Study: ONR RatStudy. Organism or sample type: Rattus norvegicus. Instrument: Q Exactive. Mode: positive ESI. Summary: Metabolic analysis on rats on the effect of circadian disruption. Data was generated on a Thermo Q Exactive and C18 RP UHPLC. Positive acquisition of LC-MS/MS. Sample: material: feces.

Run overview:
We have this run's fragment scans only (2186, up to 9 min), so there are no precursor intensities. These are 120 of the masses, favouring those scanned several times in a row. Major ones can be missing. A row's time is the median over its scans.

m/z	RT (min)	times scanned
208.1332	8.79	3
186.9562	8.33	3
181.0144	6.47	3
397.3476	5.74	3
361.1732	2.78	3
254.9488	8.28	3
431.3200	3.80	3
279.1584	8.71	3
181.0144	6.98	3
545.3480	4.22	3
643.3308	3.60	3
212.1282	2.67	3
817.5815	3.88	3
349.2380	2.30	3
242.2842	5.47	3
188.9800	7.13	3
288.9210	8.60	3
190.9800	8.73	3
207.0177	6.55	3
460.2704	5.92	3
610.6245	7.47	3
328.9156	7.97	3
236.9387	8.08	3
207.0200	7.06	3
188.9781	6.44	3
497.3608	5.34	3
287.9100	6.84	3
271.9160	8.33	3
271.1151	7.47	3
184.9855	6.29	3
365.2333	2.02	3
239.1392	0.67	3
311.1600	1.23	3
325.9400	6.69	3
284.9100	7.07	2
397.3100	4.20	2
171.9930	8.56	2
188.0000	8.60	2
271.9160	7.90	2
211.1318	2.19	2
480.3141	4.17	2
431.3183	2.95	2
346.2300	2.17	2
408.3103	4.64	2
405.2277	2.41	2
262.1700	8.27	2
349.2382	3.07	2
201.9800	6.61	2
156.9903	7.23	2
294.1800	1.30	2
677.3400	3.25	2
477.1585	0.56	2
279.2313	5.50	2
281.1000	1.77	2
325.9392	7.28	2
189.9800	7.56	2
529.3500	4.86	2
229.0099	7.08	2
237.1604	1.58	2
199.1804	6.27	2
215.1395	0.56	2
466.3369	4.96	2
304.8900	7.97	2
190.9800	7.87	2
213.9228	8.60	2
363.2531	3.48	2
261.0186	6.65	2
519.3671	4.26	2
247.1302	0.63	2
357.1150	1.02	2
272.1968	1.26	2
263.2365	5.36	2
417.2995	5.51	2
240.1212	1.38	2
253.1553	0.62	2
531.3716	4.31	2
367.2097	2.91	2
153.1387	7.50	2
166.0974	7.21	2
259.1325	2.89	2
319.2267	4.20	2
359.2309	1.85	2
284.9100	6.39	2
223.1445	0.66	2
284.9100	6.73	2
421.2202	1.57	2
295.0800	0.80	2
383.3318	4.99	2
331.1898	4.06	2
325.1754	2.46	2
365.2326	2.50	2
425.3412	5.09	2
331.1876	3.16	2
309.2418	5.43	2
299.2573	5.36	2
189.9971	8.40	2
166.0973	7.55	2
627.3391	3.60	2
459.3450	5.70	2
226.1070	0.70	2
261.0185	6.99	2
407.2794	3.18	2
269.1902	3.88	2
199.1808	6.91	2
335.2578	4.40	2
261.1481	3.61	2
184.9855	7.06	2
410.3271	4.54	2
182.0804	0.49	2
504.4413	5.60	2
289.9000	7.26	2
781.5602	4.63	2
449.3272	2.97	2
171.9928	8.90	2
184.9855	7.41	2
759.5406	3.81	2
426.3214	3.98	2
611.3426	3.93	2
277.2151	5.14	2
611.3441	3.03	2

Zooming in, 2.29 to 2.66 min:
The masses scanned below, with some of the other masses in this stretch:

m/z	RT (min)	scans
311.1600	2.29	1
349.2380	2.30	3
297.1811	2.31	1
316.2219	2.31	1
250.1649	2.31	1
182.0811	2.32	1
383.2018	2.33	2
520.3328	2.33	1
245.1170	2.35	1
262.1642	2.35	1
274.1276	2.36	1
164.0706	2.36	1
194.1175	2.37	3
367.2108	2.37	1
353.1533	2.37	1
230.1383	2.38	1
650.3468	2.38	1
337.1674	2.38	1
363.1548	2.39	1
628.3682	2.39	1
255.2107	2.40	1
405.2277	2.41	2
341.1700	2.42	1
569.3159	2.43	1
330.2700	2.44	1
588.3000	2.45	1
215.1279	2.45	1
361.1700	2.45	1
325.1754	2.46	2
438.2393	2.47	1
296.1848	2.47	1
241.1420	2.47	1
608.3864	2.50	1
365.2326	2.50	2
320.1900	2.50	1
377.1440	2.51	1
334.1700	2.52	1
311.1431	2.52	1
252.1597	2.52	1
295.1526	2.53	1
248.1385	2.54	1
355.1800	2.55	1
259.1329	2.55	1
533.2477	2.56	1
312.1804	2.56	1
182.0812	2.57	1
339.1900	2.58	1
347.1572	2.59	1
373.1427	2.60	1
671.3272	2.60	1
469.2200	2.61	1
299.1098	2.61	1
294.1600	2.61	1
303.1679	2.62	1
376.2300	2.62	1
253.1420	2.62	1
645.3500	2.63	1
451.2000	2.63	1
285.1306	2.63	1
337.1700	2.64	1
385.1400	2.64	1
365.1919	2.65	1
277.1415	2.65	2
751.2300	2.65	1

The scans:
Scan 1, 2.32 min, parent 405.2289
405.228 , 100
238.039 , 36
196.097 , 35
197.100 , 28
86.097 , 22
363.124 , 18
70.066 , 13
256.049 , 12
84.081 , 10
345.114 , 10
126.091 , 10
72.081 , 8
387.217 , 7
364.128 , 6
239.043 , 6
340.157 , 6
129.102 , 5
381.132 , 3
Mass differences fit H2O to 387.217. Low-mass fragments fit 86.097 C5H12N+, 84.081 C5H10N+, 72.081 C4H10N+, 70.066 C4H8N+. Possible markers: 86.097 (leucine or isoleucine immonium), 84.081 (lysine or pipecolate immonium), 70.066 (proline immonium). Formula: undetermined. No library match.

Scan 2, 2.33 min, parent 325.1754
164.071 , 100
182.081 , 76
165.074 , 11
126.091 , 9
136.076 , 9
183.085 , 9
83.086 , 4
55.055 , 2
Tentative composition C16H25N2O5+. The call may need more than this one scan.
Peak formulas, by exact mass:
83.086: C6H11+
126.091: C7H12NO+
136.076: C8H10NO+
164.071: C9H10NO2+
182.081: C9H12NO3+

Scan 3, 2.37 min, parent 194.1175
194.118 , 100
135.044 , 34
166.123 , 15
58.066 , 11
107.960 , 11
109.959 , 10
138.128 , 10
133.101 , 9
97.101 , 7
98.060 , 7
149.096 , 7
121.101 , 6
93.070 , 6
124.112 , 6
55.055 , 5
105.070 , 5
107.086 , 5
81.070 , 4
Likely formula C11H15NO2 ([M+H]+, ion C11H16NO2+).
Peak formulas, by exact mass:
55.055: C4H7+
58.066: C3H8N+
81.070: C6H9+
93.070: C7H9+
97.101: C7H13+
98.060: C5H8NO+
105.070: C8H9+
107.086: C8H11+
124.112: C8H14N+
133.101: C10H13+
135.044: C8H7O2+
138.128: C9H16N+
149.096: C10H13O+
166.123: C10H16NO+
194.118: precursor

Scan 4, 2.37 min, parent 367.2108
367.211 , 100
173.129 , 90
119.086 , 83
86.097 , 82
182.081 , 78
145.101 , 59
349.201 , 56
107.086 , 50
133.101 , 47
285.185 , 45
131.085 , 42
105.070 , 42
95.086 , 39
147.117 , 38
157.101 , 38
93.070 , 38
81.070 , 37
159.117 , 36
Mass differences fit H2O to 349.201. Low-mass fragments fit 159.117 C12H15+, 157.101 C12H13+, 147.117 C11H15+, 145.101 C11H13+, 133.101 C10H13+, 131.085 C10H11+, 119.086 C9H11+, 107.086 C8H11+, 105.070 C8H9+, 95.086 C7H11+, 93.070 C7H9+, 86.097 C5H12N+, 81.070 C6H9+. Possible markers: 86.097 (leucine or isoleucine immonium). Formula: undetermined. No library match.

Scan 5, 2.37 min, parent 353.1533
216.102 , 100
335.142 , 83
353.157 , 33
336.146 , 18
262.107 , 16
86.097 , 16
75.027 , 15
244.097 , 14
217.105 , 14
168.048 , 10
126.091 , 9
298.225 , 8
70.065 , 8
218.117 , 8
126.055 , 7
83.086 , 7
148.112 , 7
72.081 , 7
Mass differences fit H2O to 335.142. Ranked ion formulas (unconfirmed): C17H25N2O4S+ 0.51. Top candidate: [M+H]+ of C17H24N2O4S. Under C17H25N2O4S+: assigned product ions: 335.142 C17H23N2O3S+, 262.107 C14H16NO4+, 244.097 C14H14NO3+, 218.117 C13H16NO2+, 216.102 C13H14NO2+, 168.048 C8H10NOS+, 148.112 C10H14N+, 126.091 C7H12NO+, 126.055 C6H8NO2+, 86.097 C5H12N+, 83.086 C6H11+, 75.027 C3H7S+, 72.081 C4H10N+, 70.065 C4H8N+. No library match.

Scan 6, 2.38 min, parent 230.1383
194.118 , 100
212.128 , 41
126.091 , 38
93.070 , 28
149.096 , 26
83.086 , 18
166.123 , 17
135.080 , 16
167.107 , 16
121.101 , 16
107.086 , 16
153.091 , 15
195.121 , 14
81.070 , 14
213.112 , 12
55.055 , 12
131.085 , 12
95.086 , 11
Likely formula C11H19NO4 ([M+H]+, ion C11H20NO4+).
Peak formulas, by exact mass:
55.055: C4H7+
81.070: C6H9+
83.086: C6H11+
93.070: C7H9+
95.086: C7H11+
107.086: C8H11+
126.091: C7H12NO+
131.085: C10H11+
135.080: C9H11O+
149.096: C10H13O+
153.091: C9H13O2+
166.123: C10H16NO+
167.107: C10H15O2+
194.118: C11H16NO2+
212.128: C11H18NO3+
213.112: C11H17O4+

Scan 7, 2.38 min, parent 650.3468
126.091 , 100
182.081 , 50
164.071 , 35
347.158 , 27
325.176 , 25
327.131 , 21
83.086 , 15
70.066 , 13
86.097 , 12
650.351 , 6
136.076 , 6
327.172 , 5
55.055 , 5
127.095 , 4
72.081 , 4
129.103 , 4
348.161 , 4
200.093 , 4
Likely formula C28H49N7O9 ([M+Na]+, ion C28H49N7NaO9+). Class: Polypeptides. This ion alone may not settle the call.
Peak formulas, by exact mass:
55.055: C4H7+
70.066: C4H8N+
72.081: C4H10N+
83.086: C6H11+
86.097: C5H12N+
126.091: C7H12NO+
136.076: C8H10NO+
164.071: C9H10NO2+
182.081: C9H12NO3+
650.351: precursor

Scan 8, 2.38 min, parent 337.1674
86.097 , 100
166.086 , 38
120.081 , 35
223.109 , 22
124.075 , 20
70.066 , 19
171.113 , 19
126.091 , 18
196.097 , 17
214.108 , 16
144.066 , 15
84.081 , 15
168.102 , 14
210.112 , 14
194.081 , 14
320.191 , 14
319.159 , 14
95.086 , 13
Mass differences fit H2O to 319.159. Low-mass fragments fit 120.081 C8H10N+, 95.086 C7H11+, 86.097 C5H12N+, 84.081 C5H10N+, 70.066 C4H8N+. Possible markers: 120.081 (phenylalanine immonium), 86.097 (leucine or isoleucine immonium), 84.081 (lysine or pipecolate immonium). Ranked ion formulas (unconfirmed): C17H26N2O3P+ 0.13. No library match.

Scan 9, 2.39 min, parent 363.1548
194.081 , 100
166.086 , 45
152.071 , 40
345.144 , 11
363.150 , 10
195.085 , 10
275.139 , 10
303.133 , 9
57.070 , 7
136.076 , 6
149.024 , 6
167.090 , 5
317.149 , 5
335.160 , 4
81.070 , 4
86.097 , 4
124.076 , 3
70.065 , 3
Likely formula C18H22N2O6 ([M+H]+, ion C18H23N2O6+).
Peak formulas, by exact mass:
57.070: C4H9+
136.076: C8H10NO+
149.024: C8H5O3+
152.071: C8H10NO2+
166.086: C9H12NO2+
194.081: C10H12NO3+
275.139: C15H19N2O3+
303.133: C16H19N2O4+
317.149: C17H21N2O4+
335.160: C17H23N2O5+
345.144: C18H21N2O5+

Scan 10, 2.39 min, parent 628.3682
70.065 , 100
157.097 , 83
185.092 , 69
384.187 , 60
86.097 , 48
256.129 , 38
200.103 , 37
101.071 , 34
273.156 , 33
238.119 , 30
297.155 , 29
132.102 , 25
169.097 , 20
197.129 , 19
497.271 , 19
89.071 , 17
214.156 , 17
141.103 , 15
Appears at about the same time as scan 7, and together they fit one molecule, C28H49N7O9, as [M+Na]+ there and [M+H]+ here. That would make the ion C28H50N7O9+.
Peak formulas, by exact mass:
70.065: C4H8N+
86.097: C5H12N+
89.071: C3H9N2O+
101.071: C4H9N2O+
132.102: C6H14NO2+
141.103: C7H13N2O+
157.097: C7H13N2O2+
169.097: C8H13N2O2+
185.092: C8H13N2O3+
197.129: C10H17N2O2+
200.103: C8H14N3O3+
214.156: C10H20N3O2+
238.119: C11H16N3O3+
273.156: C11H21N4O4+
384.187: C16H26N5O6+

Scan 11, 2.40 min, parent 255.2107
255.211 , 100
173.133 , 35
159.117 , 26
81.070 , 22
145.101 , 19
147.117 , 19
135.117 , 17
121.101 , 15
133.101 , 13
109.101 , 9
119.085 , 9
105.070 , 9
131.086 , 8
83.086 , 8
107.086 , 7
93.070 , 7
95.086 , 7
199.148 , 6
The ion is C19H27+. Class: Steroids and steroid derivatives.
Peak formulas, by exact mass:
81.070: C6H9+
83.086: C6H11+
93.070: C7H9+
95.086: C7H11+
105.070: C8H9+
107.086: C8H11+
109.101: C8H13+
119.085: C9H11+
131.086: C10H11+
133.101: C10H13+
135.117: C10H15+
145.101: C11H13+
147.117: C11H15+
159.117: C12H15+
173.133: C13H17+
199.148: C15H19+
255.211: precursor

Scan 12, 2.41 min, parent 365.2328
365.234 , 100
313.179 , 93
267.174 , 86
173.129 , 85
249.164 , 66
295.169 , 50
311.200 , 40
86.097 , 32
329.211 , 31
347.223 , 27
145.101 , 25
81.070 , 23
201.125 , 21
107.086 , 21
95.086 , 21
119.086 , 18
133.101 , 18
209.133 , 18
Mass differences fit H2O to 347.223, 2 H2O to 329.211, 3 H2O to 311.200. Low-mass fragments fit 145.101 C11H13+, 133.101 C10H13+, 119.086 C9H11+, 107.086 C8H11+, 95.086 C7H11+, 86.097 C5H12N+, 81.070 C6H9+. Possible markers: 86.097 (leucine or isoleucine immonium). Formula: undetermined. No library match.

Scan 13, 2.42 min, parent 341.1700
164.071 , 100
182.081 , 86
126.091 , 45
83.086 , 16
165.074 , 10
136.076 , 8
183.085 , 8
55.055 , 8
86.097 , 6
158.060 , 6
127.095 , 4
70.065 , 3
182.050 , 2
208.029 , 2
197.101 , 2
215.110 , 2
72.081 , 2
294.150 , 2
Low-mass fragments fit 86.097 C5H12N+, 83.086 C6H11+, 55.055 C4H7+. Formula: undetermined. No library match.

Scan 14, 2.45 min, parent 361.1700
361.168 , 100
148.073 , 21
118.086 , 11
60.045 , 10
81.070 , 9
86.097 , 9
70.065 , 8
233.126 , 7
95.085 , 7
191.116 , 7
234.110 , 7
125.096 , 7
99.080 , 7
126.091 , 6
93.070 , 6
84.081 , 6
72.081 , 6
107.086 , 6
Low-mass fragments fit 118.086 C5H12NO2+, 107.086 C8H11+, 95.085 C7H11+, 93.070 C7H9+, 86.097 C5H12N+, 84.081 C5H10N+, 81.070 C6H9+, 72.081 C4H10N+, 70.065 C4H8N+, 60.045 C2H6NO+. Possible markers: 86.097 (leucine or isoleucine immonium), 84.081 (lysine or pipecolate immonium), 70.065 (proline immonium). Ranked ion formulas (unconfirmed): C14H25N4O7+ 0.11. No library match.

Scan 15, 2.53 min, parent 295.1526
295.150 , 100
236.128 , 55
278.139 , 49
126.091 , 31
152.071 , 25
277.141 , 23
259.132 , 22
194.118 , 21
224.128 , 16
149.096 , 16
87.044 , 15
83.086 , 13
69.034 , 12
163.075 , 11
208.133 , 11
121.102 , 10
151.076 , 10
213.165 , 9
Mass differences fit H2O to 277.141, 2 H2O to 259.132, C6H10O4 to 149.096. Low-mass fragments fit 87.044 C4H7O2+, 83.086 C6H11+. Formula: undetermined. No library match.

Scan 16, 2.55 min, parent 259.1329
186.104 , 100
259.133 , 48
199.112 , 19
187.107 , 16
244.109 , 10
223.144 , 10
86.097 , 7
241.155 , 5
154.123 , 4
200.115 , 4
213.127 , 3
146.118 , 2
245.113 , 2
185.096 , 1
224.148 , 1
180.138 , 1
Likely formula C16H18O3 ([M+H]+, ion C16H19O3+).
Peak formulas, by exact mass:
186.104: C13H14O+•
199.112: C14H15O+
244.109: C15H16O3+•
259.133: precursor

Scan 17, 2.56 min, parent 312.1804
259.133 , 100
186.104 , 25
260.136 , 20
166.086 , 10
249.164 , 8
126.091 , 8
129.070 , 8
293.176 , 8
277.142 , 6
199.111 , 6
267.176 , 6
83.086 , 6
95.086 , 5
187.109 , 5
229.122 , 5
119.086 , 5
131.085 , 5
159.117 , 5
Tentative composition C16H26NO5+. A better scan would help confirm this.
Peak formulas, by exact mass:
83.086: C6H11+
95.086: C7H11+
119.086: C9H11+
129.070: C10H9+
131.085: C10H11+
159.117: C12H15+
166.086: C9H12NO2+
186.104: C13H14O+•
199.111: C14H15O+
229.122: C15H17O2+
259.133: C16H19O3+
277.142: C16H21O4+

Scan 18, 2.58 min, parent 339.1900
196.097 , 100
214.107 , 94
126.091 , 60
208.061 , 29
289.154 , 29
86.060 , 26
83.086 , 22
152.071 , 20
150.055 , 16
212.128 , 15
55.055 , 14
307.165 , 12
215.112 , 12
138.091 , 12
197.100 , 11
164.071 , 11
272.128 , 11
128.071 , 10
Tentative composition C17H27N2O5+. This ion alone may not settle the call.
Peak formulas, by exact mass:
55.055: C4H7+
83.086: C6H11+
86.060: C4H8NO+
126.091: C7H12NO+
128.071: C6H10NO2+
138.091: C8H12NO+
150.055: C8H8NO2+
152.071: C8H10NO2+
164.071: C9H10NO2+
196.097: C10H14NO3+
208.061: C10H10NO4+
212.128: C11H18NO3+
214.107: C10H16NO4+
272.128: C16H18NO3+
289.154: C16H21N2O3+
307.165: C16H23N2O4+

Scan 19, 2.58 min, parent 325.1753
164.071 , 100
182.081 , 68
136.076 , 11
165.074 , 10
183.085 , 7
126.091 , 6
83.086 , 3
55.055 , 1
Tentative composition C16H25N2O5+. The call may need more than this one scan.
Peak formulas, by exact mass:
126.091: C7H12NO+
136.076: C8H10NO+
164.071: C9H10NO2+
182.081: C9H12NO3+

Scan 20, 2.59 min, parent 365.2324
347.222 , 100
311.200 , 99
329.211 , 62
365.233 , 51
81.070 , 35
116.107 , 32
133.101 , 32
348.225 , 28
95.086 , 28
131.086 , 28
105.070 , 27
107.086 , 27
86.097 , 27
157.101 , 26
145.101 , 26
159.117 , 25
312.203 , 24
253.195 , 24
Mass differences fit H2O to 347.222, 2 H2O to 329.211, 3 H2O to 311.200. Low-mass fragments fit 159.117 C12H15+, 157.101 C12H13+, 145.101 C11H13+, 133.101 C10H13+, 131.086 C10H11+, 107.086 C8H11+, 105.070 C8H9+, 95.086 C7H11+, 86.097 C5H12N+, 81.070 C6H9+. Possible markers: 86.097 (leucine or isoleucine immonium). Formula: undetermined. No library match.

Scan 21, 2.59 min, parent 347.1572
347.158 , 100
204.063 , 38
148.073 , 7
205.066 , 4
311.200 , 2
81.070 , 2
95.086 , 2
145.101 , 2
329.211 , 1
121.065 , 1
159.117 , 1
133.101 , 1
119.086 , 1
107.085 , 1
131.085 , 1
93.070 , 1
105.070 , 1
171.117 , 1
Tentative composition C13H23N4O7+. The call may need more than this one scan.
Peak formulas, by exact mass:
81.070: C6H9+
95.086: C7H11+
145.101: C11H13+
347.158: precursor

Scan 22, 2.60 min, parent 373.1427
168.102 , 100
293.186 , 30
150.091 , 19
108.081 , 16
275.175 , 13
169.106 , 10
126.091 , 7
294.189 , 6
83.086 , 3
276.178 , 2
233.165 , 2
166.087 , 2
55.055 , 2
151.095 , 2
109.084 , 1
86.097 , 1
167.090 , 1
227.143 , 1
Mass differences fit SO3 to 293.186. Low-mass fragments fit 108.081 C7H10N+. Ranked ion formulas (unconfirmed): C16H25N2O6S+ 0.25. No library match.

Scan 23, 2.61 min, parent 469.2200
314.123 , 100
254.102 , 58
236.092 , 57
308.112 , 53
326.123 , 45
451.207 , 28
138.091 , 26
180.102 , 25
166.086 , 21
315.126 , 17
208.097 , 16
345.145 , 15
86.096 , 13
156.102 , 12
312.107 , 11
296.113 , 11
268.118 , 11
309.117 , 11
Likely formula C22H32N2O9 ([M+H]+, ion C22H33N2O9+).
Peak formulas, by exact mass:
86.096: C5H12N+
138.091: C8H12NO+
156.102: C8H14NO2+
166.086: C9H12NO2+
180.102: C10H14NO2+
208.097: C11H14NO3+
236.092: C12H14NO4+
254.102: C12H16NO5+
268.118: C13H18NO5+
296.113: C14H18NO6+
308.112: C15H18NO6+
312.107: C14H18NO7+
314.123: C14H20NO7+
326.123: C15H20NO7+
451.207: C22H31N2O8+

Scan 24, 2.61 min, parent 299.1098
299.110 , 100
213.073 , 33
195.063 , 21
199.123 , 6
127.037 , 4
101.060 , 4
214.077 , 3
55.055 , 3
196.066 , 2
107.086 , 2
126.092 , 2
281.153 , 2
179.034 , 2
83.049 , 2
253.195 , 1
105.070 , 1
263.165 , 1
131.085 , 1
Tentatively 3R-[3R-(3R-Hydroxybutyryloxy)-butyryloxy)buteric acid, CC(O)CC(=O)OC(C)CC(=O)OC(C)CC(=O)O (C12H20O7, [M+Na]+).
Candidates for C12H20O7 [M+Na]+, with the chance of each:
3R-[3R-(3R-Hydroxybutyryloxy)-butyryloxy)buteric acid, CC(O)CC(=O)OC(C)CC(=O)OC(C)CC(=O)O, p=0.64
something else, p=0.36
Peak formulas, by exact mass:
55.055: C4H7+
83.049: C5H7O+
101.060: C5H9O2+
105.070: C8H9+
107.086: C8H11+
127.037: C4H8NaO3+
179.034: C9H7O4+
195.063: C8H12NaO4+
213.073: C8H14NaO5+
299.110: precursor

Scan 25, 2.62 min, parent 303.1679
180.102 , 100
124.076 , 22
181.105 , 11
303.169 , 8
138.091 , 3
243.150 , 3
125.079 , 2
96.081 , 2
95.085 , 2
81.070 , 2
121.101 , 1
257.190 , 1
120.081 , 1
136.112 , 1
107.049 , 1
Tentative composition C17H23N2O3+.
Peak formulas, by exact mass:
124.076: C7H10NO+
180.102: C10H14NO2+
303.169: precursor

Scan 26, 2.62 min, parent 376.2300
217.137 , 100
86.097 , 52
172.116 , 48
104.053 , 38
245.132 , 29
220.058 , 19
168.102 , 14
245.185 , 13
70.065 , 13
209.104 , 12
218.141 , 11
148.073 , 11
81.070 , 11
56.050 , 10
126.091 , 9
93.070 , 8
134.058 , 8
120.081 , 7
Low-mass fragments fit 120.081 C8H10N+, 93.070 C7H9+, 86.097 C5H12N+, 81.070 C6H9+, 70.065 C4H8N+, 56.050 C3H6N+. Possible markers: 86.097 (leucine or isoleucine immonium). Formula: undetermined. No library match.

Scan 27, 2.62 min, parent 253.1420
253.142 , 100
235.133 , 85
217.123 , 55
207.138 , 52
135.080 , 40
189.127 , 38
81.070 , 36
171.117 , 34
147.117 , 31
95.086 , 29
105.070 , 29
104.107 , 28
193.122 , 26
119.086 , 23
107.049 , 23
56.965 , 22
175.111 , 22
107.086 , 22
Likely formula C14H20O4 ([M+H]+, ion C14H21O4+).
Peak formulas, by exact mass:
81.070: C6H9+
95.086: C7H11+
105.070: C8H9+
107.049: C7H7O+
107.086: C8H11+
119.086: C9H11+
135.080: C9H11O+
147.117: C11H15+
171.117: C13H15+
175.111: C12H15O+
189.127: C13H17O+
193.122: C12H17O2+
207.138: C13H19O2+
217.123: C14H17O2+
235.133: C14H19O3+
253.142: precursor

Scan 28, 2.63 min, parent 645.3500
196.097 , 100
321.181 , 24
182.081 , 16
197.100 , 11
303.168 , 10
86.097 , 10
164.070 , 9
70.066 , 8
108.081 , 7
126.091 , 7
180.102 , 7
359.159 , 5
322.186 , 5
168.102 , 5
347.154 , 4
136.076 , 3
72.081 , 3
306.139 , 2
Tentative composition C33H49N4O9+. This ion alone may not settle the call.
Peak formulas, by exact mass:
70.066: C4H8N+
86.097: C5H12N+
108.081: C7H10N+
126.091: C7H12NO+
164.070: C9H10NO2+
168.102: C9H14NO2+
180.102: C10H14NO2+
182.081: C9H12NO3+
196.097: C10H14NO3+
321.181: C17H25N2O4+
359.159: C19H23N2O5+

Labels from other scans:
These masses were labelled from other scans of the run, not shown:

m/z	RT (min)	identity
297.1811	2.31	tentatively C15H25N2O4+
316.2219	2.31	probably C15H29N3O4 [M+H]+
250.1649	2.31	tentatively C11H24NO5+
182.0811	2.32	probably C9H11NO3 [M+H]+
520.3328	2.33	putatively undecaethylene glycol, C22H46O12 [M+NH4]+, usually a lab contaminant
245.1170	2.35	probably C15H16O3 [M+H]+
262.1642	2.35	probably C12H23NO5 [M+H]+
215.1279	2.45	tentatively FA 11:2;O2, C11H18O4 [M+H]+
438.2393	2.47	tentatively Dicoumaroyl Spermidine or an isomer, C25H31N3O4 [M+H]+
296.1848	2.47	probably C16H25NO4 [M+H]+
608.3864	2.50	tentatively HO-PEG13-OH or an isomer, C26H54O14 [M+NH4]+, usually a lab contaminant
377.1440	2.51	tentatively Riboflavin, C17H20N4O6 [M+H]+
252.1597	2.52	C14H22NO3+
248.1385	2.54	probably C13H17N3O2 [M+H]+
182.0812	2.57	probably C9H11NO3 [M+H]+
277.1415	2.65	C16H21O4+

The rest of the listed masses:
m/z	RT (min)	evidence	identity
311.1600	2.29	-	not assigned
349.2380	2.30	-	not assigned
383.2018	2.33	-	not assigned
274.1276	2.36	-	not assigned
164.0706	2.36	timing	probably [M+H-H2O]+ of the molecule that gives 182.0811 (C9H11NO3)
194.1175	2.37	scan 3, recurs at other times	probably C11H15NO2 [M+H]+ (perhaps background, or a peak's tail)
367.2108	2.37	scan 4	not assigned
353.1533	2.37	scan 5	not assigned
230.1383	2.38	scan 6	probably C11H19NO4 [M+H]+
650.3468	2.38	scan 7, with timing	probably [M+Na]+ of the molecule that gives 628.3682 (C28H49N7O9)
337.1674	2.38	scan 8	not assigned
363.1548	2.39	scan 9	probably C18H22N2O6 [M+H]+
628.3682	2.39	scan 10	probably C28H49N7O9 [M+H]+
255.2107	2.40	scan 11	C19H27+
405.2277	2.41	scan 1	not assigned
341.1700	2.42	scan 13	not assigned
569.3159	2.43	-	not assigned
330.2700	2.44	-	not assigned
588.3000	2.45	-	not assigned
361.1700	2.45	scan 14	not assigned
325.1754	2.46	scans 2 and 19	tentatively C16H25N2O5+
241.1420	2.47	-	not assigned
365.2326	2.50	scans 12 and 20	not assigned
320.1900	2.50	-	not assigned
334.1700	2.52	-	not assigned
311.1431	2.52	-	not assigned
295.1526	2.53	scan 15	not assigned
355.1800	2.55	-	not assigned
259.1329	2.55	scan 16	probably C16H18O3 [M+H]+
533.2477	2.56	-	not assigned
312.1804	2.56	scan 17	tentatively C16H26NO5+
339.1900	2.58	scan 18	tentatively C17H27N2O5+
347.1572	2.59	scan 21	tentatively C13H23N4O7+
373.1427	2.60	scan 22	not assigned
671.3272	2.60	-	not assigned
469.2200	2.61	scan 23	probably C22H32N2O9 [M+H]+
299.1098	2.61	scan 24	tentatively 3R-[3R-(3R-Hydroxybutyryloxy)-butyryloxy)buteric acid, C12H20O7 [M+Na]+
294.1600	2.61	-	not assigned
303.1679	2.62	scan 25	tentatively C17H23N2O3+
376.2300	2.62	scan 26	not assigned
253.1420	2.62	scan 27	probably C14H20O4 [M+H]+
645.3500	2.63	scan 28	tentatively C33H49N4O9+
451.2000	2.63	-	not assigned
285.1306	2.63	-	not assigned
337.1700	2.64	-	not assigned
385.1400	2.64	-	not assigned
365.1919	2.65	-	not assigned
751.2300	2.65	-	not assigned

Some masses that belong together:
- At 2.32 min, 2 masses probably come from one molecule, C9H11NO3: 182.0811 [M+H]+ and 164.0706 [M+H-H2O]+.
- At 2.39 min, 2 masses probably come from one molecule, C28H49N7O9: 628.3682 [M+H]+ and 650.3468 [M+Na]+.